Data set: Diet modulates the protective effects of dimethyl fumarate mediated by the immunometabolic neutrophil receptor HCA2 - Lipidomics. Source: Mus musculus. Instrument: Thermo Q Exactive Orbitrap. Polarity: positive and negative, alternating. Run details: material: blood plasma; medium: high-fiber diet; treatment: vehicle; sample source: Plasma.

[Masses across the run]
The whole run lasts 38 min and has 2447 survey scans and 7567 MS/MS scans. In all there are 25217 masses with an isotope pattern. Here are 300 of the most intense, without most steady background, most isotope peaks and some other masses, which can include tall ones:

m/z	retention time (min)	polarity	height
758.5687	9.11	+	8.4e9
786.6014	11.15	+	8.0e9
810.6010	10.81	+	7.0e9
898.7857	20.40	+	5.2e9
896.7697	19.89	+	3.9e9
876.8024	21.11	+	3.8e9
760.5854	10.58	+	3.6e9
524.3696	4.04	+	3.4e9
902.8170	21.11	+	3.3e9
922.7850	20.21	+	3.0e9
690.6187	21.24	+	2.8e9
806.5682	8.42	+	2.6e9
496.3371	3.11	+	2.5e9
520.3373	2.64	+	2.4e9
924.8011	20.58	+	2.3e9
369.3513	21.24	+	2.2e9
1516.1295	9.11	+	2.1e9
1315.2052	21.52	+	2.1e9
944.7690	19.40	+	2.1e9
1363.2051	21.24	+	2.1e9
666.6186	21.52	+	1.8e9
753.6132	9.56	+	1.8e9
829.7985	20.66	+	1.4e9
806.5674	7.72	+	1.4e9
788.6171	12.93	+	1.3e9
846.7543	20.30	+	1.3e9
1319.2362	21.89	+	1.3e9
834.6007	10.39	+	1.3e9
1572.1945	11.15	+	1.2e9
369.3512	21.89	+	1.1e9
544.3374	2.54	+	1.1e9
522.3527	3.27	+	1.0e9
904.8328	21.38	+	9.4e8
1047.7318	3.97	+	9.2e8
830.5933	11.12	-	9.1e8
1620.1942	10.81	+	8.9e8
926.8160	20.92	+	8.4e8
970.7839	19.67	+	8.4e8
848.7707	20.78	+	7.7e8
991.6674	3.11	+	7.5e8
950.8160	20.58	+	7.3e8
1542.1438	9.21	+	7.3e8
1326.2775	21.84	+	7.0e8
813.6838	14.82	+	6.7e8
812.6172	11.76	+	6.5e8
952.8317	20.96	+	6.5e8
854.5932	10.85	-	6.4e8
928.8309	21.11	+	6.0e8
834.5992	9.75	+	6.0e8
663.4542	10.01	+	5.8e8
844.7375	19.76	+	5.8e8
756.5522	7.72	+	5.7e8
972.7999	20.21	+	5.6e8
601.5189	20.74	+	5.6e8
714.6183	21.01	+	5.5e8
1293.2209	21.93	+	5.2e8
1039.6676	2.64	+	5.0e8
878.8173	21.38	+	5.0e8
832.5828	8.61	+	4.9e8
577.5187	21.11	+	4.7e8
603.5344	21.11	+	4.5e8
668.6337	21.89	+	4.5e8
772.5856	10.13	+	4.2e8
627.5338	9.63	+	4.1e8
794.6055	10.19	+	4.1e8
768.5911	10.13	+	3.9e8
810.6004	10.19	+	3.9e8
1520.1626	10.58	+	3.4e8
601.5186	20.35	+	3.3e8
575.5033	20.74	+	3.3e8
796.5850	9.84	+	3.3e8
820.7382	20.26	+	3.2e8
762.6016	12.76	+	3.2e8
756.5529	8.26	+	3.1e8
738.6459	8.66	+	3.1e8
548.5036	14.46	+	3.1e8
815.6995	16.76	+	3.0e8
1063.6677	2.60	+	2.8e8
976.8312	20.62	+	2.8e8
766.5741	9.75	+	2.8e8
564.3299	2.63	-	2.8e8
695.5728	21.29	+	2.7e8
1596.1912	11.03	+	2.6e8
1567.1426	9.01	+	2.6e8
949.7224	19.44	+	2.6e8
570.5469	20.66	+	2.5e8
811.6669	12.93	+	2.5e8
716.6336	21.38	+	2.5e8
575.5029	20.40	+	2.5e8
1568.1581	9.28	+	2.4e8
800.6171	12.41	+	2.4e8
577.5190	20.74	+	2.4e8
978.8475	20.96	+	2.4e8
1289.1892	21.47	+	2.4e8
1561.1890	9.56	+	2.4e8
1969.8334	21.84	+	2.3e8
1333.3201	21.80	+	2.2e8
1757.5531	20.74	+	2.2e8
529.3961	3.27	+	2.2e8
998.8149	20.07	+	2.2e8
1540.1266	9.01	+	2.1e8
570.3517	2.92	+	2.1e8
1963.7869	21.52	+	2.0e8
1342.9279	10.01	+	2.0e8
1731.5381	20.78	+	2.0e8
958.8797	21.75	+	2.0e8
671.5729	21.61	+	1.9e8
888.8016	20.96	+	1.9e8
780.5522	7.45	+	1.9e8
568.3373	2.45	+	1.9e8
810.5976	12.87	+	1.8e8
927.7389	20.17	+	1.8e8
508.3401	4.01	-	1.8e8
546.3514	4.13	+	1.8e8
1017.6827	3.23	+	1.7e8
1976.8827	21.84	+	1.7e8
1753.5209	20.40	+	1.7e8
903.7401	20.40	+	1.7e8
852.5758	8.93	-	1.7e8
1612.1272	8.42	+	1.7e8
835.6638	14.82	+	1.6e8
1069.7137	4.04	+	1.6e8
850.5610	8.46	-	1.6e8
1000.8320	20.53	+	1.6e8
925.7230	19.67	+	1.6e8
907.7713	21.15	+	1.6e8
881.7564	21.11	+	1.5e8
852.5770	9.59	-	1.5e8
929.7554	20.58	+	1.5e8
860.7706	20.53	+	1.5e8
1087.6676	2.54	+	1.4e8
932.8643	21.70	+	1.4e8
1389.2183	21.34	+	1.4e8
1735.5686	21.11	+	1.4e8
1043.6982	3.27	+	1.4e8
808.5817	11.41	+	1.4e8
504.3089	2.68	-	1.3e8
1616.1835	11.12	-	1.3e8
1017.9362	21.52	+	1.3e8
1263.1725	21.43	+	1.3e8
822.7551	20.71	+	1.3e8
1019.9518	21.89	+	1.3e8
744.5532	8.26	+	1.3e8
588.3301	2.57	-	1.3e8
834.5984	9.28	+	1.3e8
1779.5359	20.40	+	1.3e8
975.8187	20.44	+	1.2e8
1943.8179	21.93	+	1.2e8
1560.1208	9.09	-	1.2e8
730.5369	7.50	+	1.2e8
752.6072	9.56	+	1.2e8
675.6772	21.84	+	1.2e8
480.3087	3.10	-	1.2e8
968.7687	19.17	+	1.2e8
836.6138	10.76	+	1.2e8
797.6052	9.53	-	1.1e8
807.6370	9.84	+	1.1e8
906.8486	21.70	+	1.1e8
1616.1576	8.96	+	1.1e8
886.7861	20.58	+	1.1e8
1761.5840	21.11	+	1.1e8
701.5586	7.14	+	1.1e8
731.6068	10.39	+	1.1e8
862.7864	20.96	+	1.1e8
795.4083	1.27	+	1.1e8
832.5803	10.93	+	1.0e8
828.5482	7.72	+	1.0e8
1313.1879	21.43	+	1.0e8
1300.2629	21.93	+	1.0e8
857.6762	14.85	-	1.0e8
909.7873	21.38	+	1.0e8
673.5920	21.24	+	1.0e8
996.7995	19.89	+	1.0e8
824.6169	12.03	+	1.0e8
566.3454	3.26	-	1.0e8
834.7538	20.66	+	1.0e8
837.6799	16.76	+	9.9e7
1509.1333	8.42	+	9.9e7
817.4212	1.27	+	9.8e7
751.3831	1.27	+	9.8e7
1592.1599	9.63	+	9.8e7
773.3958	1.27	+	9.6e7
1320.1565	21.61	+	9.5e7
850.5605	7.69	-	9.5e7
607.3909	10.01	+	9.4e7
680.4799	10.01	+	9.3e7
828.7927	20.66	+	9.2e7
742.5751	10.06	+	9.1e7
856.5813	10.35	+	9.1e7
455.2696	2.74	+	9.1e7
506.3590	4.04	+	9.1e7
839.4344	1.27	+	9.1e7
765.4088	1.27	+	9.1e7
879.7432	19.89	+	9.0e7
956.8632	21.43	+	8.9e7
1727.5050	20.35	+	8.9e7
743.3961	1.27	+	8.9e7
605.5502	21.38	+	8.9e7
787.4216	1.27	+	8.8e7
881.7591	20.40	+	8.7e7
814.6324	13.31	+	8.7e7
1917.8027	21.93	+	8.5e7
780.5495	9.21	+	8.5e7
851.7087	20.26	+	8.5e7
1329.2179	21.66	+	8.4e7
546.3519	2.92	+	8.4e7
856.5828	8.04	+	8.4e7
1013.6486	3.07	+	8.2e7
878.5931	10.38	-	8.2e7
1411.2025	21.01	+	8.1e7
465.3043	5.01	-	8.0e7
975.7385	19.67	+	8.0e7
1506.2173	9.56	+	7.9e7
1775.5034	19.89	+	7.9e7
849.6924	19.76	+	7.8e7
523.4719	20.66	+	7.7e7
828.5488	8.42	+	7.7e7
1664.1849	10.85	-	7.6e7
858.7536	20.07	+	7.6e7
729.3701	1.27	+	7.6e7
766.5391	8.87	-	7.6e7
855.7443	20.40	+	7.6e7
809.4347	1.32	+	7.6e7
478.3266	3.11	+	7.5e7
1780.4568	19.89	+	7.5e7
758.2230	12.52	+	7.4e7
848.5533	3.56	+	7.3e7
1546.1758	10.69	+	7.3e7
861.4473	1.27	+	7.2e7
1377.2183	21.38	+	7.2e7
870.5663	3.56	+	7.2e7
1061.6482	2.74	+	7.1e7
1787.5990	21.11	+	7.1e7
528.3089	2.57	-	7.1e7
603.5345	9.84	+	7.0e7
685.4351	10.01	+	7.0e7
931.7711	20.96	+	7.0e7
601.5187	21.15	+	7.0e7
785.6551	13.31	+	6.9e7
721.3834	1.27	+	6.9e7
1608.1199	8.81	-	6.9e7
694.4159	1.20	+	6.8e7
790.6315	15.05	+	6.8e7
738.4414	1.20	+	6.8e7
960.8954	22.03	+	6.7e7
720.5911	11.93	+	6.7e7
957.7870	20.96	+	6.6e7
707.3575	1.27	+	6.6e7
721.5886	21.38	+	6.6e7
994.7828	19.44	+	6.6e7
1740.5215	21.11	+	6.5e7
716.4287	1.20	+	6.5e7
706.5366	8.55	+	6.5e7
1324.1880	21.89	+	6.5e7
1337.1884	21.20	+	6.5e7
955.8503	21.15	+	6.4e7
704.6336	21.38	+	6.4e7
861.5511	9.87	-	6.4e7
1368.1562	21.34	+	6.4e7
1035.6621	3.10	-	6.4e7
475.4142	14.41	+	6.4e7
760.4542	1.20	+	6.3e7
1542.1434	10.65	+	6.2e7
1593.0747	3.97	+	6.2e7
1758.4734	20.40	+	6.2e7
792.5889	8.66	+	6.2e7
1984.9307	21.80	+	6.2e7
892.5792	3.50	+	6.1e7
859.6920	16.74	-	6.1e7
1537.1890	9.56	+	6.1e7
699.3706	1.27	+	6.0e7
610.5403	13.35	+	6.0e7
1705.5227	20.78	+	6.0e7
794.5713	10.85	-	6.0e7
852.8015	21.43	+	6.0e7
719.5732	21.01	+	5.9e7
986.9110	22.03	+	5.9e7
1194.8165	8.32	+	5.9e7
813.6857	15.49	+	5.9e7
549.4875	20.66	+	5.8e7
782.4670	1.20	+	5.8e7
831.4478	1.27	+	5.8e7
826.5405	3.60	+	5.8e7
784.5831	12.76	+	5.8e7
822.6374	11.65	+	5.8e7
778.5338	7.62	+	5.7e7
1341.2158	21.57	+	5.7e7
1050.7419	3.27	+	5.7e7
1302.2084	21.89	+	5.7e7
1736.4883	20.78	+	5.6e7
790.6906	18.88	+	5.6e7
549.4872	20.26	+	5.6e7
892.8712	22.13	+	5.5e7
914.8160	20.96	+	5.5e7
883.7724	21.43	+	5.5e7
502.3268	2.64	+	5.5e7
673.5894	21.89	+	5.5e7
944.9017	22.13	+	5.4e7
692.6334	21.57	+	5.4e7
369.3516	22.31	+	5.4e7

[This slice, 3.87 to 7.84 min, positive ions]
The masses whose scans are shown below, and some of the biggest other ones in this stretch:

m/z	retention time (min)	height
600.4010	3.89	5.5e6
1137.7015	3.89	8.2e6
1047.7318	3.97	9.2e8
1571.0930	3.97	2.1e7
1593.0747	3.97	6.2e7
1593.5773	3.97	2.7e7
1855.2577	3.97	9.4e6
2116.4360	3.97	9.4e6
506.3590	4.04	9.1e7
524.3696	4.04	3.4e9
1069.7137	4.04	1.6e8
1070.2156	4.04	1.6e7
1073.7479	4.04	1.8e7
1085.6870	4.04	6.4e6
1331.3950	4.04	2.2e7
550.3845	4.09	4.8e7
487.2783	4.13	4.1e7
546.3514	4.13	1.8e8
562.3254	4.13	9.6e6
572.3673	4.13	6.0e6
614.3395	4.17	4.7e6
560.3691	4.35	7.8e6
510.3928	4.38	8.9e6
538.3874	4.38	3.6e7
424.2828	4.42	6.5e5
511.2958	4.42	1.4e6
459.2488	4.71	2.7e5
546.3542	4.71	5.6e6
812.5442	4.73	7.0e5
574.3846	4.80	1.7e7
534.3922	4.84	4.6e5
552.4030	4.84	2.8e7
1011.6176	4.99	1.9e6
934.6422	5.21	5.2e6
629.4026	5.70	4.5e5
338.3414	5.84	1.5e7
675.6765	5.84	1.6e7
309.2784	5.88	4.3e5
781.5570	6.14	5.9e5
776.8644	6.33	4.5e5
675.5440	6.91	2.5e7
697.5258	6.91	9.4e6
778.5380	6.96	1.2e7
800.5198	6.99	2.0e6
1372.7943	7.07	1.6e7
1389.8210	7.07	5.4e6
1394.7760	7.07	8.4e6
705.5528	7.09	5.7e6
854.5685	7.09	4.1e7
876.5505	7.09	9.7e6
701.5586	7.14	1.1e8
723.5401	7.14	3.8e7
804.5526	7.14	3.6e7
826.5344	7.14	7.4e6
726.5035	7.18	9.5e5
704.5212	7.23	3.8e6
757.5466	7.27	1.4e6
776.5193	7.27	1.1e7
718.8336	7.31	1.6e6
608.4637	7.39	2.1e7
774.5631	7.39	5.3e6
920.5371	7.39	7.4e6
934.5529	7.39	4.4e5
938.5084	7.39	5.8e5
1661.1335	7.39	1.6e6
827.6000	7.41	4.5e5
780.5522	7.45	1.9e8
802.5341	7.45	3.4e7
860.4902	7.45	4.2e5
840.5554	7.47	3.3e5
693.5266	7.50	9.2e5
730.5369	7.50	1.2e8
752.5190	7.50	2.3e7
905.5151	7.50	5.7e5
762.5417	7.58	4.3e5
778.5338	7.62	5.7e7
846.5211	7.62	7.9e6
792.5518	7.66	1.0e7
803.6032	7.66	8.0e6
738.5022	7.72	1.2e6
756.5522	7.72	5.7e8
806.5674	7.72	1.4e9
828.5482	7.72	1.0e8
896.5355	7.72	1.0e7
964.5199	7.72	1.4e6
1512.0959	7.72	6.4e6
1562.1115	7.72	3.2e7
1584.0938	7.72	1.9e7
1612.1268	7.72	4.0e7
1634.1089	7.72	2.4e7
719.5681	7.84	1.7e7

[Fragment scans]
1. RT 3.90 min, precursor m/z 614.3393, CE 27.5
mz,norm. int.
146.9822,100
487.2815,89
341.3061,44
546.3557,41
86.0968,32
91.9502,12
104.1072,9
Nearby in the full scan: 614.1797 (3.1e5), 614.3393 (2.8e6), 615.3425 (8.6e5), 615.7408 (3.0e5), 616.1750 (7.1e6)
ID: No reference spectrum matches. No confident formula. Low-mass fragments fit 104.1072 C5H14NO+, 86.0968 C5H12N+. Possible markers: 86.0968 (leucine or isoleucine immonium).

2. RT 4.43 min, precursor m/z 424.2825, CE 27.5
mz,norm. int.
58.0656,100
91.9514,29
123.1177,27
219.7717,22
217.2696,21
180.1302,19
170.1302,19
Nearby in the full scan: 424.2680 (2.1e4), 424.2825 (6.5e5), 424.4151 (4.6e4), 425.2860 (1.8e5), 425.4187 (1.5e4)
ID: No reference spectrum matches. No confident formula. Low-mass fragments fit 123.1177 C9H15+, 58.0656 C3H8N+.

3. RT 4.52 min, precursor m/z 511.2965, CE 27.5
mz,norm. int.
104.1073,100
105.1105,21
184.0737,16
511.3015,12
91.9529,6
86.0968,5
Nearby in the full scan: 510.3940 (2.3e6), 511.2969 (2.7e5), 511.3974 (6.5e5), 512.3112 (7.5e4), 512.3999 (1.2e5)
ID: Ion formula C29H45NaO4P+; adduct and structure open. Another ion of the same compound would help confirm this. Some main peaks are unassigned, so the spectrum may be mixed. The spectrum may be mixed.

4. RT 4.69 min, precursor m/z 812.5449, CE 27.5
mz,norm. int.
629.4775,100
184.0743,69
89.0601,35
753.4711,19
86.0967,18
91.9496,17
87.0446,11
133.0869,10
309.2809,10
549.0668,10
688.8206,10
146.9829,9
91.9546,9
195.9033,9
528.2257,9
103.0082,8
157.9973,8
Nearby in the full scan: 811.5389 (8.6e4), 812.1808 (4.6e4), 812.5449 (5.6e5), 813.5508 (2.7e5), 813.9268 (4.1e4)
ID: Best ion formula, uncertain: C42H80NNaO10P+. Another ion of the same compound would help confirm this. Estimated probability 0.67.
Annotated peaks: 753.4711: C39H71NaO10P+ (loss of C3H9N); 309.2809: C20H37O2+; 157.9973: C3H6NNaO3P+; 146.9829: C2H5NaO4P+; 87.0446: C4H7O2+; 86.0967: C5H12N+

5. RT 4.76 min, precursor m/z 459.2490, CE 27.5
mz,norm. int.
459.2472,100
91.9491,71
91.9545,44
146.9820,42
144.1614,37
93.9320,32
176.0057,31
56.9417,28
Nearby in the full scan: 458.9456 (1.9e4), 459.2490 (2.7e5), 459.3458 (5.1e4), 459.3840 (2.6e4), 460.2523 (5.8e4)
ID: Best ion formula, uncertain: C21H41NaO7P+. Some main peaks are unassigned, so the spectrum may be mixed.

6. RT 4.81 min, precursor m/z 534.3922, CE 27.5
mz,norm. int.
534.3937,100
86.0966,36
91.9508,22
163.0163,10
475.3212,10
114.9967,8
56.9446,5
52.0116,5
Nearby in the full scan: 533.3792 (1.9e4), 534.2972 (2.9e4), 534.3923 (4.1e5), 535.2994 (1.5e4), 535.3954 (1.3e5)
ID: Best ion formula, uncertain: C28H57NO6P+. Another ion of the same compound would help confirm this. Estimated probability 0.88.
Annotated peaks: 534.3937: C28H57NO6P+ precursor; 475.3212: C25H48O6P+ (loss of C3H9N); 163.0163: C5H8O4P+; 86.0966: C5H12N+

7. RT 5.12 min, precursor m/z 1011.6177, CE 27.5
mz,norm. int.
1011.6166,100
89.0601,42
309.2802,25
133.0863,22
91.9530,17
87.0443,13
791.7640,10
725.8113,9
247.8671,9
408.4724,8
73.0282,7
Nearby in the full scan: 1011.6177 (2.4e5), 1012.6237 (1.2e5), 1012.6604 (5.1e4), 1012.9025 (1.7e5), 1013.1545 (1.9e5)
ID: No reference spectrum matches. No confident formula. Low-mass fragments fit 89.0601 C4H9O2+, 87.0443 C4H7O2+, 73.0282 C3H5O2+. Possible markers: 89.0601 (polyethylene glycol unit).

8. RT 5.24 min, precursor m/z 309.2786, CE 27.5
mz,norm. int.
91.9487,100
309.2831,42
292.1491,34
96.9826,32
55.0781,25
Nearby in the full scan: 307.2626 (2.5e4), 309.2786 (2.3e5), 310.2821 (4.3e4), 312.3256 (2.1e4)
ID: Best ion formula, uncertain: C20H37O2+. Some main peaks are unassigned, so the spectrum may be mixed.

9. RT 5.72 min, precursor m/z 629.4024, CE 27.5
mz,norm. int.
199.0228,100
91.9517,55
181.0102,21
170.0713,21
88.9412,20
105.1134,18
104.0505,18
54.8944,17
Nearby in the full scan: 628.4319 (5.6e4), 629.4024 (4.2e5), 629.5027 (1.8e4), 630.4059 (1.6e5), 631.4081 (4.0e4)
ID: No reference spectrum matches. No confident formula. Low-mass fragments fit 105.1134 C3H13N4+, 104.0505 C7H6N+.

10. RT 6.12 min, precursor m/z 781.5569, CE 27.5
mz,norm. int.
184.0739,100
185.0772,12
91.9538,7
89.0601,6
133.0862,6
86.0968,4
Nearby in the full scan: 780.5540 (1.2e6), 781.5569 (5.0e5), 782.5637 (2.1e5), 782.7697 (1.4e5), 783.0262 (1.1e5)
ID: Probably PC 36:5, C44H78NO8P, as [M+H]+. What was isolated is the M+1 isotope of that ion. Estimated probability 0.83.

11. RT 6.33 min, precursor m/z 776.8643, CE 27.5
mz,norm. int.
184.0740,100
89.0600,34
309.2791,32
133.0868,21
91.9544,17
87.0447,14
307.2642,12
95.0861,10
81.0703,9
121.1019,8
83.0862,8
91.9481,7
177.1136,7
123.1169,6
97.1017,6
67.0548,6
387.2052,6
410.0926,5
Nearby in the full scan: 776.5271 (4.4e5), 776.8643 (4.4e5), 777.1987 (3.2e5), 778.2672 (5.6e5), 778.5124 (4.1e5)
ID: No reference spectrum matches. No confident formula. Low-mass fragments fit 123.1169 C9H15+, 121.1019 C9H13+, 97.1017 C7H13+, 95.0861 C7H11+, 89.0600 C4H9O2+, 87.0447 C4H7O2+, 83.0862 C6H11+, 81.0703 C6H9+, 67.0548 C5H7+. Possible markers: 89.0600 (polyethylene glycol unit). The spectrum may be mixed.

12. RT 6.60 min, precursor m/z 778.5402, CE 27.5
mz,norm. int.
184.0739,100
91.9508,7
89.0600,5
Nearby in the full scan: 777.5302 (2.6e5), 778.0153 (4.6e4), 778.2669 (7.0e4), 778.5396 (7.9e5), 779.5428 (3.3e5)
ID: [M+H]+ of PC 36:6, C44H76NO8P (rule-based lipid annotation).
Annotated peaks: 184.0739: C5H15NO4P+

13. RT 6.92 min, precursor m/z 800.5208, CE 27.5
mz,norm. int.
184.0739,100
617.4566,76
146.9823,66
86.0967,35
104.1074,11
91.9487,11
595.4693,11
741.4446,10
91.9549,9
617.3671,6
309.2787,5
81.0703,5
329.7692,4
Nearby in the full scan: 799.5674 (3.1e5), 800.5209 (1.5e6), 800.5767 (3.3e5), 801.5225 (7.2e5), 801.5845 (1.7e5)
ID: This mass peaks at the same time as that of scan 12, and the two masses fit one molecule, C44H76NO8P, as [M+H]+ there and [M+Na]+ here. The ion is then C44H76NNaO8P+.
Annotated peaks: 741.4446: C41H67NaO8P+ (loss of C3H9N); 146.9823: C2H5NaO4P+; 104.1074: C5H14NO+; 86.0967: C5H12N+; 81.0703: C6H9+

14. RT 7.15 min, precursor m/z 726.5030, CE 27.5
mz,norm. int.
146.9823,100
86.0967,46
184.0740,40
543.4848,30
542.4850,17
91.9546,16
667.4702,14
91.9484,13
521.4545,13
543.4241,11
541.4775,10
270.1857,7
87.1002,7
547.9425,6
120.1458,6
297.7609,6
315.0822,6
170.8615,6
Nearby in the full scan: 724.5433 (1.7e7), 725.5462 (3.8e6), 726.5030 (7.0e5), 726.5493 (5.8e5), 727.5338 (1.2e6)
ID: C38H74NNaO8P+; most likely C38H74NO8P as [M+Na]+. No structure assigned. Estimated probability 0.96. Class: Glycerophospholipids.
Annotated peaks: 146.9823: C2H5NaO4P+; 86.0967: C5H12N+

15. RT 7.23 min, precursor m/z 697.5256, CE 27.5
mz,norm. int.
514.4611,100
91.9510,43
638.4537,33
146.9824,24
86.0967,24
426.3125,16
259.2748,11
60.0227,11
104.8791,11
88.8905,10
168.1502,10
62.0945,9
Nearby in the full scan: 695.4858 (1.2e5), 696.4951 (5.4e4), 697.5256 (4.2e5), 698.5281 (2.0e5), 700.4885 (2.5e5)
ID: Lipid SM 32:1;O2 (C37H75N2O6P, [M+Na]+); chains and positions are not fixed. Estimated probability 0.97.
Annotated peaks: 638.4537: C34H66NNaO6P+ (loss of C3H9N); 259.2748: C15H35N2O+; 146.9824: C2H5NaO4P+; 86.0967: C5H12N+

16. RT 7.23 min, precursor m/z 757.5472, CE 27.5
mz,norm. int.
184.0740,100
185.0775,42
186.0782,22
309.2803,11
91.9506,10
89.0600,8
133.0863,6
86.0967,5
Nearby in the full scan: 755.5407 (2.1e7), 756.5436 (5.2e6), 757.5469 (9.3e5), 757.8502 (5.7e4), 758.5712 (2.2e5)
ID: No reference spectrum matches. Tentative formulas, best first: C41H78N2O8P+ 0.12. Low-mass fragments fit 89.0600 C4H9O2+, 86.0967 C5H12N+.

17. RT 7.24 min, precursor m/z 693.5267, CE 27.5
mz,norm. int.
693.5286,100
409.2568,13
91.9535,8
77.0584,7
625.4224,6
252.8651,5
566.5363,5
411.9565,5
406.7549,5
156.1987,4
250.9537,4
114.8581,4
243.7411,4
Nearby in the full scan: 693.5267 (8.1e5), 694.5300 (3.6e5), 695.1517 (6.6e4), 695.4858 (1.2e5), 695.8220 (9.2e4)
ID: Reads as inorganic or metal-containing ion. Estimated probability 0.65.

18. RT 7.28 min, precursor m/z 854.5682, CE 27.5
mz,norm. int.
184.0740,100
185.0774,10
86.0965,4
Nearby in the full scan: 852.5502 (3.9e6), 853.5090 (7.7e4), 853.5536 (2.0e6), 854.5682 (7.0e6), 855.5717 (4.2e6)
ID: phosphatidylcholine; PC 42:10; C50H80NO8P; [M+H]+.
Annotated peaks: 184.0740: C5H15NO4P+; 86.0965: C5H12N+

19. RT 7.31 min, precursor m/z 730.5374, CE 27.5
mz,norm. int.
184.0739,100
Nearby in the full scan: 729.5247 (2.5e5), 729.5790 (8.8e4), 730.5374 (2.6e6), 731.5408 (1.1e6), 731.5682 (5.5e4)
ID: Fragments are those of a phosphatidylcholine. Mass fits PC 32:2, C40H76NO8P, as [M+H]+.
Annotated peaks: 184.0739: C5H15NO4P+

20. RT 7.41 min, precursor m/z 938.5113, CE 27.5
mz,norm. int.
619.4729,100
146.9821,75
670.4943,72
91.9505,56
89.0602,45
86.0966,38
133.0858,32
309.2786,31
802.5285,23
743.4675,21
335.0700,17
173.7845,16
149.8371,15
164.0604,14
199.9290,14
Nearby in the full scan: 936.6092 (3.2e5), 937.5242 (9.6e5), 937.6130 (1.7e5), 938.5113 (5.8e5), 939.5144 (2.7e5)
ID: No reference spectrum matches. No confident formula. Low-mass fragments fit 89.0602 C4H9O2+, 86.0966 C5H12N+. Possible markers: 89.0602 (polyethylene glycol unit), 86.0966 (leucine or isoleucine immonium).

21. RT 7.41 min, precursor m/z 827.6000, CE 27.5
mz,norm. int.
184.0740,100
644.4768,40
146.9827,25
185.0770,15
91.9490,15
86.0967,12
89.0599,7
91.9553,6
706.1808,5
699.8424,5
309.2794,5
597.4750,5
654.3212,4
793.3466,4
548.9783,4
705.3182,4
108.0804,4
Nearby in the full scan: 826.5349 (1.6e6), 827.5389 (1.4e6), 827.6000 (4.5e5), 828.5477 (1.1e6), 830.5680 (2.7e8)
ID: Probably PC 38:4;O, C46H84NO9P, as [M+H]+. What was isolated is the M+1 isotope of that ion. Estimated probability 0.72. The spectrum may be mixed.

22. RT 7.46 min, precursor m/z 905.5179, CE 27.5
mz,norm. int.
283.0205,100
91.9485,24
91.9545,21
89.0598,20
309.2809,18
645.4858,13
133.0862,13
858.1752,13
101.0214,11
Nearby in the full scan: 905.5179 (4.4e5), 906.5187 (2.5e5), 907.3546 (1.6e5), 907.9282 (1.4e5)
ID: C47H79NaO13P+; most likely C47H79O13P as [M+Na]+. No structure assigned. Estimated probability 0.84. Class: Glycerophospholipids.
Annotated peaks: 309.2809: C20H37O2+; 101.0214: C2H6NaO3+

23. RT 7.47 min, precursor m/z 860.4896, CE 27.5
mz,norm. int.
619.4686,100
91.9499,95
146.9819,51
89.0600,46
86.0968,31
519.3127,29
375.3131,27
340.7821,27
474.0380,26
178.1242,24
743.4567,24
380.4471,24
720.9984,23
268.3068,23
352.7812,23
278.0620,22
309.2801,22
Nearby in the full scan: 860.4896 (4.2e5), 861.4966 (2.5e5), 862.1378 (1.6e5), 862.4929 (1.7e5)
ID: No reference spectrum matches. No confident formula. Low-mass fragments fit 89.0600 C4H9O2+, 86.0968 C5H12N+. Possible markers: 89.0600 (polyethylene glycol unit), 86.0968 (leucine or isoleucine immonium).

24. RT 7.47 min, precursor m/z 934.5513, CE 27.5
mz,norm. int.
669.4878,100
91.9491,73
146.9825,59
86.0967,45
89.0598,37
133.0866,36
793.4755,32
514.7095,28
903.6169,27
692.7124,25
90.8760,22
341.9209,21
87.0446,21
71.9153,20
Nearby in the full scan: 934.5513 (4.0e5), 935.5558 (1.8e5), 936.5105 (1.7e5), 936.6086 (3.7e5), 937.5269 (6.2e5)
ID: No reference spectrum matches. No confident formula. Low-mass fragments fit 89.0598 C4H9O2+, 87.0446 C4H7O2+, 86.0967 C5H12N+. Possible markers: 89.0598 (polyethylene glycol unit), 86.0967 (leucine or isoleucine immonium).

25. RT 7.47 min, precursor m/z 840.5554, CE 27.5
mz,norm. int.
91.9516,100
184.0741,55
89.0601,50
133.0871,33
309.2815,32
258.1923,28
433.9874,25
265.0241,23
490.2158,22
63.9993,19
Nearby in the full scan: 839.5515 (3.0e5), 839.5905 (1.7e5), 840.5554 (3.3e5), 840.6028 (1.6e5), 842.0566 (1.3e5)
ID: Precursor ion composition C49H79NO8P+; no structure assigned.
Annotated peaks: 490.2158: C26H35O7P+•; 309.2815: C20H37O2+; 184.0741: C5H15NO4P+

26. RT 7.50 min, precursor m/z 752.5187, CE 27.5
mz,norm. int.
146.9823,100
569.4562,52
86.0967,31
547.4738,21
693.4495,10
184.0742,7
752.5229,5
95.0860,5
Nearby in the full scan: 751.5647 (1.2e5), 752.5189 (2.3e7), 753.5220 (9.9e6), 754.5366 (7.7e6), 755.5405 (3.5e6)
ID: Elutes with scan 19, and together they fit one molecule, C40H76NO8P, as [M+H]+ there and [M+Na]+ here. That would make the ion C40H76NNaO8P+.
Annotated peaks: 752.5229: C40H76NNaO8P+ precursor; 693.4495: C37H67NaO8P+ (loss of C3H9N); 146.9823: C2H5NaO4P+; 95.0860: C7H11+; 86.0967: C5H12N+

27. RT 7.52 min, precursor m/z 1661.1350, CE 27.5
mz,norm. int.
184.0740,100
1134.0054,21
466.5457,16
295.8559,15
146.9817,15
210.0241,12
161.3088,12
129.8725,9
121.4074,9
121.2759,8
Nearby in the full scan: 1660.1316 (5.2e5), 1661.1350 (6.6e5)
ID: Tentatively the lipid PC 38:6;O (C46H80NO9P, [2M+NH4]+). Another ion of the same compound would help confirm this. Estimated probability 0.52.
Annotated peaks: 184.0740: C5H15NO4P+

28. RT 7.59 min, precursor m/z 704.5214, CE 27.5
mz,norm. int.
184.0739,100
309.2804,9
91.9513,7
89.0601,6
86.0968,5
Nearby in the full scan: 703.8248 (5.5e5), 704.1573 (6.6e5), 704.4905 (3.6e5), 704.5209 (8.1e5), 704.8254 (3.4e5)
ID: This mass peaks at the same time as that of scan 14, and together they fit one molecule, C38H74NO8P, as [M+Na]+ there and [M+H]+ here. That would make the ion C38H75NO8P+.
Annotated peaks: 309.2804: C20H37O2+; 184.0739: C5H15NO4P+; 86.0968: C5H12N+

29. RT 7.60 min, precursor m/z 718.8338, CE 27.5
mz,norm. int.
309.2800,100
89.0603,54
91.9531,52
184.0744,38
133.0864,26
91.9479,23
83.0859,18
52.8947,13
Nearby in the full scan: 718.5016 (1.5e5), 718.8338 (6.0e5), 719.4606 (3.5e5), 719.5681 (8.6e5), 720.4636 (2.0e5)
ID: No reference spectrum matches. No confident formula. Low-mass fragments fit 89.0603 C4H9O2+, 83.0859 C6H11+. Possible markers: 89.0603 (polyethylene glycol unit).

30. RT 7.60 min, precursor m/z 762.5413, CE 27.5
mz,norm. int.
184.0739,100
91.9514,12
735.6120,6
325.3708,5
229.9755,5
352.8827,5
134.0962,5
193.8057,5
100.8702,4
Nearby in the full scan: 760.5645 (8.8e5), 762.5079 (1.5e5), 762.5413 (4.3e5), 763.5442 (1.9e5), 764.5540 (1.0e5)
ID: Level 3: PC O-36:7 | C44H76NO7P | [M+H]+.
Annotated peaks: 184.0739: C5H15NO4P+; 134.0962: C9H12N+

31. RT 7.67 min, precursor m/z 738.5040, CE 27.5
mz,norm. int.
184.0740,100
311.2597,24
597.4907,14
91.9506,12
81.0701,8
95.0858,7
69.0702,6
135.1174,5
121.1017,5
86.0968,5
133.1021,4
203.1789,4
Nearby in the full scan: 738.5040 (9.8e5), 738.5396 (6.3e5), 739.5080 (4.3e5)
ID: Ion formula C41H73NO8P+; adduct and structure open. Estimated probability 0.99.
Annotated peaks: 597.4907: C39H65O4+; 311.2597: C19H35O3+; 203.1789: C15H23+; 184.0740: C5H15NO4P+; 135.1174: C10H15+; 133.1021: C10H13+; 121.1017: C9H13+; 95.0858: C7H11+; 86.0968: C5H12N+; 81.0701: C6H9+; 69.0702: C5H9+

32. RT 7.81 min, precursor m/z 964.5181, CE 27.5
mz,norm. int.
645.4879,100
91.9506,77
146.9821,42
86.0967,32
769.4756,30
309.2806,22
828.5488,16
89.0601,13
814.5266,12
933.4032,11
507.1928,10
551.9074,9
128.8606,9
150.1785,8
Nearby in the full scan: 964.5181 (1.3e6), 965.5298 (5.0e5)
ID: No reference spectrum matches. No confident formula. Low-mass fragments fit 89.0601 C4H9O2+, 86.0967 C5H12N+. Possible markers: 86.0967 (leucine or isoleucine immonium).

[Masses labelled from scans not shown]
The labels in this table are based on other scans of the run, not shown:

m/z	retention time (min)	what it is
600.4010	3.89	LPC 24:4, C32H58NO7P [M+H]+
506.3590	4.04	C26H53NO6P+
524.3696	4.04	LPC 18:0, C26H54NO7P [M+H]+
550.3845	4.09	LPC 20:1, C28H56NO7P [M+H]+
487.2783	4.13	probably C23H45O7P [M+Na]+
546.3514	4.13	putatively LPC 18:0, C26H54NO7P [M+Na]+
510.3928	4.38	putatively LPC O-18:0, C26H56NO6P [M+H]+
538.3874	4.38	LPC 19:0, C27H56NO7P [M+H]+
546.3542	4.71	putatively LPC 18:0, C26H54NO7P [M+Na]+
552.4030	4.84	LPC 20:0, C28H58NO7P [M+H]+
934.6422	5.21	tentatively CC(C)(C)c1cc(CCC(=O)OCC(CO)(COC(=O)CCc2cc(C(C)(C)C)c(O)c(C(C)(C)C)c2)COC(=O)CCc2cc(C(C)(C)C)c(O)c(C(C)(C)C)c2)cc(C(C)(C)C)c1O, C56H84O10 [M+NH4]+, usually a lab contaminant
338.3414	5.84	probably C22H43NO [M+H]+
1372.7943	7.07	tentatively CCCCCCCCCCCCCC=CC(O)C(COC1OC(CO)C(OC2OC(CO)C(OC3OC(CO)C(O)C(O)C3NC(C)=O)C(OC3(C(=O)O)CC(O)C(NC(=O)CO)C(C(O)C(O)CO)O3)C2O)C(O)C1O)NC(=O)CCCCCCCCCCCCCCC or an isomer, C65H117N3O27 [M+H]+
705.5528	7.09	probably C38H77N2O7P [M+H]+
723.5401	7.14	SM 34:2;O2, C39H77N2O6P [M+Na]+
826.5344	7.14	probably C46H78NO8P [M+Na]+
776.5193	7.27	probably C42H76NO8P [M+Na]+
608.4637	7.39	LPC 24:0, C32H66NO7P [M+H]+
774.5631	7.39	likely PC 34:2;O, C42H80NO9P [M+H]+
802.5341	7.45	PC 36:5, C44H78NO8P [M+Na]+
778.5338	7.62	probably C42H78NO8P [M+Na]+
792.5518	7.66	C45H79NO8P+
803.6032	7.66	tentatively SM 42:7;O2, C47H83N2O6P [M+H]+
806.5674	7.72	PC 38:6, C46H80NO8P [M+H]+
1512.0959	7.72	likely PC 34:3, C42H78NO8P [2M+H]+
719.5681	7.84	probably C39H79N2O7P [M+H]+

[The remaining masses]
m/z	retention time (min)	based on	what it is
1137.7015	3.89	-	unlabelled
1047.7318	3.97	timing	probably [2M+H]+ of the molecule that gives 524.3696 (LPC 18:0)
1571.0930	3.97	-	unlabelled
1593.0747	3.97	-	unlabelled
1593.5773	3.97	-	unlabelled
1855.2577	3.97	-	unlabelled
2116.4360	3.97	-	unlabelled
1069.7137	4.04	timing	probably [2M+Na]+ of the molecule that gives 524.3696 (LPC 18:0)
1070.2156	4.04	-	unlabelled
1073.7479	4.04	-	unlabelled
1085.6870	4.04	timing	probably [2M+K]+ of the molecule that gives 524.3696 (LPC 18:0)
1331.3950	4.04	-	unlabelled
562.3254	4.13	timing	probably [M+K]+ of the molecule that gives 546.3514 (putatively LPC 18:0)
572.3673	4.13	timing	probably [M+Na]+ of the molecule that gives 550.3845 (LPC 20:1)
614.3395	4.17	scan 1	unlabelled
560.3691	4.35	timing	probably [M+Na]+ of the molecule that gives 538.3874 (LPC 19:0)
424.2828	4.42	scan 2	unlabelled
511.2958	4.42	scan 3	probably C29H45NaO4P+ (the spectrum may be mixed)
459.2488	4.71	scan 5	tentatively C21H41NaO7P+ (the spectrum may be mixed)
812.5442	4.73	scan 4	tentatively C42H80NNaO10P+
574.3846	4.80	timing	probably [M+Na]+ of the molecule that gives 552.4030 (LPC 20:0)
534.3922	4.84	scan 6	tentatively C28H57NO6P+
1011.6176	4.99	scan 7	unlabelled
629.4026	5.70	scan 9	unlabelled
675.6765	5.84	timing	probably [2M+H]+ of the molecule that gives 338.3414 (C22H43NO)
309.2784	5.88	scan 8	tentatively C20H37O2+ (the spectrum may be mixed)
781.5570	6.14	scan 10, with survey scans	probably an isotope peak of 780.5540
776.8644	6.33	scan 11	unlabelled
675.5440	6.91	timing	probably [M+H]+ of the molecule that gives 697.5258 (SM 32:1;O2)
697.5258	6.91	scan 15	SM 32:1;O2, C37H75N2O6P [M+Na]+
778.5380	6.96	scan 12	PC 36:6, C44H76NO8P [M+H]+
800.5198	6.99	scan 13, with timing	probably [M+Na]+ of the molecule that gives 778.5380 (PC 36:6)
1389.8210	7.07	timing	probably [M+NH4]+ of the molecule that gives 1372.7943 (C65H117N3O27)
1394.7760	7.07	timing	probably [M+Na]+ of the molecule that gives 1372.7943 (C65H117N3O27)
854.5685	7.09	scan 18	PC 42:10, C50H80NO8P [M+H]+
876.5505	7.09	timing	probably [M+Na]+ of the molecule that gives 854.5685 (PC 42:10)
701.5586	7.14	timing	probably [M+H]+ of the molecule that gives 723.5401 (SM 34:2;O2)
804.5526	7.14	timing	probably [M+H]+ of the molecule that gives 826.5344 (C46H78NO8P)
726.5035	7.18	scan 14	probably C38H74NO8P [M+Na]+
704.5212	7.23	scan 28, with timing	probably [M+H]+ of the molecule that gives 726.5035 (C38H74NO8P)
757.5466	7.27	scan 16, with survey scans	probably an isotope peak of 754.5373
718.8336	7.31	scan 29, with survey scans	probably an isotope peak of 718.4985
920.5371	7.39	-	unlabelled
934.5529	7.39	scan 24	unlabelled
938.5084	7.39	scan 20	unlabelled
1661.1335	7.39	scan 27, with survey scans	probably an isotope peak of 1660.1298, and not the ion that its scan alone suggests
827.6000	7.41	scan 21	perhaps an isotope peak of C46H85NO9P+
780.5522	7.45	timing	probably [M+H]+ of the molecule that gives 802.5341 (PC 36:5)
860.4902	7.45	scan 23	unlabelled
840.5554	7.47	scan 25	C49H79NO8P+
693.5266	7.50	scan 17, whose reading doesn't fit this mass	unlabelled
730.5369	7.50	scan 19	PC 32:2, C40H76NO8P [M+H]+
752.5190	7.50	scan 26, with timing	probably [M+Na]+ of the molecule that gives 730.5369 (PC 32:2)
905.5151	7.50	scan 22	probably C47H79O13P [M+Na]+
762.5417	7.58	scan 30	PC O-36:7, C44H76NO7P [M+H]+
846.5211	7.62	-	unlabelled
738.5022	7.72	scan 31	C41H73NO8P+
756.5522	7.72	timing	probably [M+H]+ of the molecule that gives 1512.0959 (likely PC 34:3)
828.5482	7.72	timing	probably [M+Na]+ of the molecule that gives 806.5674 (PC 38:6)
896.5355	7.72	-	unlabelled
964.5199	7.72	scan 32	unlabelled
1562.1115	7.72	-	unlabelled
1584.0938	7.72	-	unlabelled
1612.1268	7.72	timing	probably [2M+H]+ of the molecule that gives 806.5674 (PC 38:6)
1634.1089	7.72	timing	probably [2M+Na]+ of the molecule that gives 806.5674 (PC 38:6)

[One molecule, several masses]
- At 4.04 min, 4 masses probably come from one molecule, LPC 18:0 (C26H54NO7P): 524.3696 [M+H]+, 1047.7318 [2M+H]+, 1069.7137 [2M+Na]+ and 1085.6870 [2M+K]+.
- At 4.09 min, 2 masses probably come from one molecule, LPC 20:1 (C28H56NO7P): 550.3845 [M+H]+ and 572.3673 [M+Na]+.
- At 4.13 min, 2 masses probably come from one molecule, putatively LPC 18:0 (C26H54NO7P): 546.3514 [M+Na]+ and 562.3254 [M+K]+.
- At 4.38 min, 2 masses probably come from one molecule, LPC 19:0 (C27H56NO7P): 538.3874 [M+H]+ and 560.3691 [M+Na]+.
- At 4.84 min, 2 masses probably come from one molecule, LPC 20:0 (C28H58NO7P): 552.4030 [M+H]+ and 574.3846 [M+Na]+.
- At 5.84 min, 2 masses probably come from one molecule, C22H43NO: 338.3414 [M+H]+ and 675.6765 [2M+H]+.
- At 6.91 min, 2 masses probably come from one molecule, SM 32:1;O2 (C37H75N2O6P): 697.5258 [M+Na]+ and 675.5440 [M+H]+.
- At 6.96 min, 2 masses probably come from one molecule, PC 36:6 (C44H76NO8P): 778.5380 [M+H]+ and 800.5198 [M+Na]+.
- At 7.07 min, 3 masses probably come from one molecule, tentatively CCCCCCCCCCCCCC=CC(O)C(COC1OC(CO)C(OC2OC(CO)C(OC3OC(CO)C(O)C(O)C3NC(C)=O)C(OC3(C(=O)O)CC(O)C(NC(=O)CO)C(C(O)C(O)CO)O3)C2O)C(O)C1O)NC(=O)CCCCCCCCCCCCCCC or an isomer (C65H117N3O27): 1372.7943 [M+H]+, 1394.7760 [M+Na]+ and 1389.8210 [M+NH4]+.
- At 7.09 min, 2 masses probably come from one molecule, PC 42:10 (C50H80NO8P): 854.5685 [M+H]+ and 876.5505 [M+Na]+.
- At 7.14 min, 2 masses probably come from one molecule, SM 34:2;O2 (C39H77N2O6P): 723.5401 [M+Na]+ and 701.5586 [M+H]+.
- At 7.14 min, 2 masses probably come from one molecule, C46H78NO8P: 826.5344 [M+Na]+ and 804.5526 [M+H]+.
- At 7.18 min, 2 masses probably come from one molecule, C38H74NO8P: 726.5035 [M+Na]+ and 704.5212 [M+H]+.
- At 7.45 min, 2 masses probably come from one molecule, PC 36:5 (C44H78NO8P): 802.5341 [M+Na]+ and 780.5522 [M+H]+.
- At 7.50 min, 2 masses probably come from one molecule, PC 32:2 (C40H76NO8P): 730.5369 [M+H]+ and 752.5190 [M+Na]+.
- At 7.72 min, 4 masses probably come from one molecule, PC 38:6 (C46H80NO8P): 806.5674 [M+H]+, 828.5482 [M+Na]+, 1612.1268 [2M+H]+ and 1634.1089 [2M+Na]+.
- At 7.72 min, 2 masses probably come from one molecule, likely PC 34:3 (C42H78NO8P): 1512.0959 [2M+H]+ and 756.5522 [M+H]+.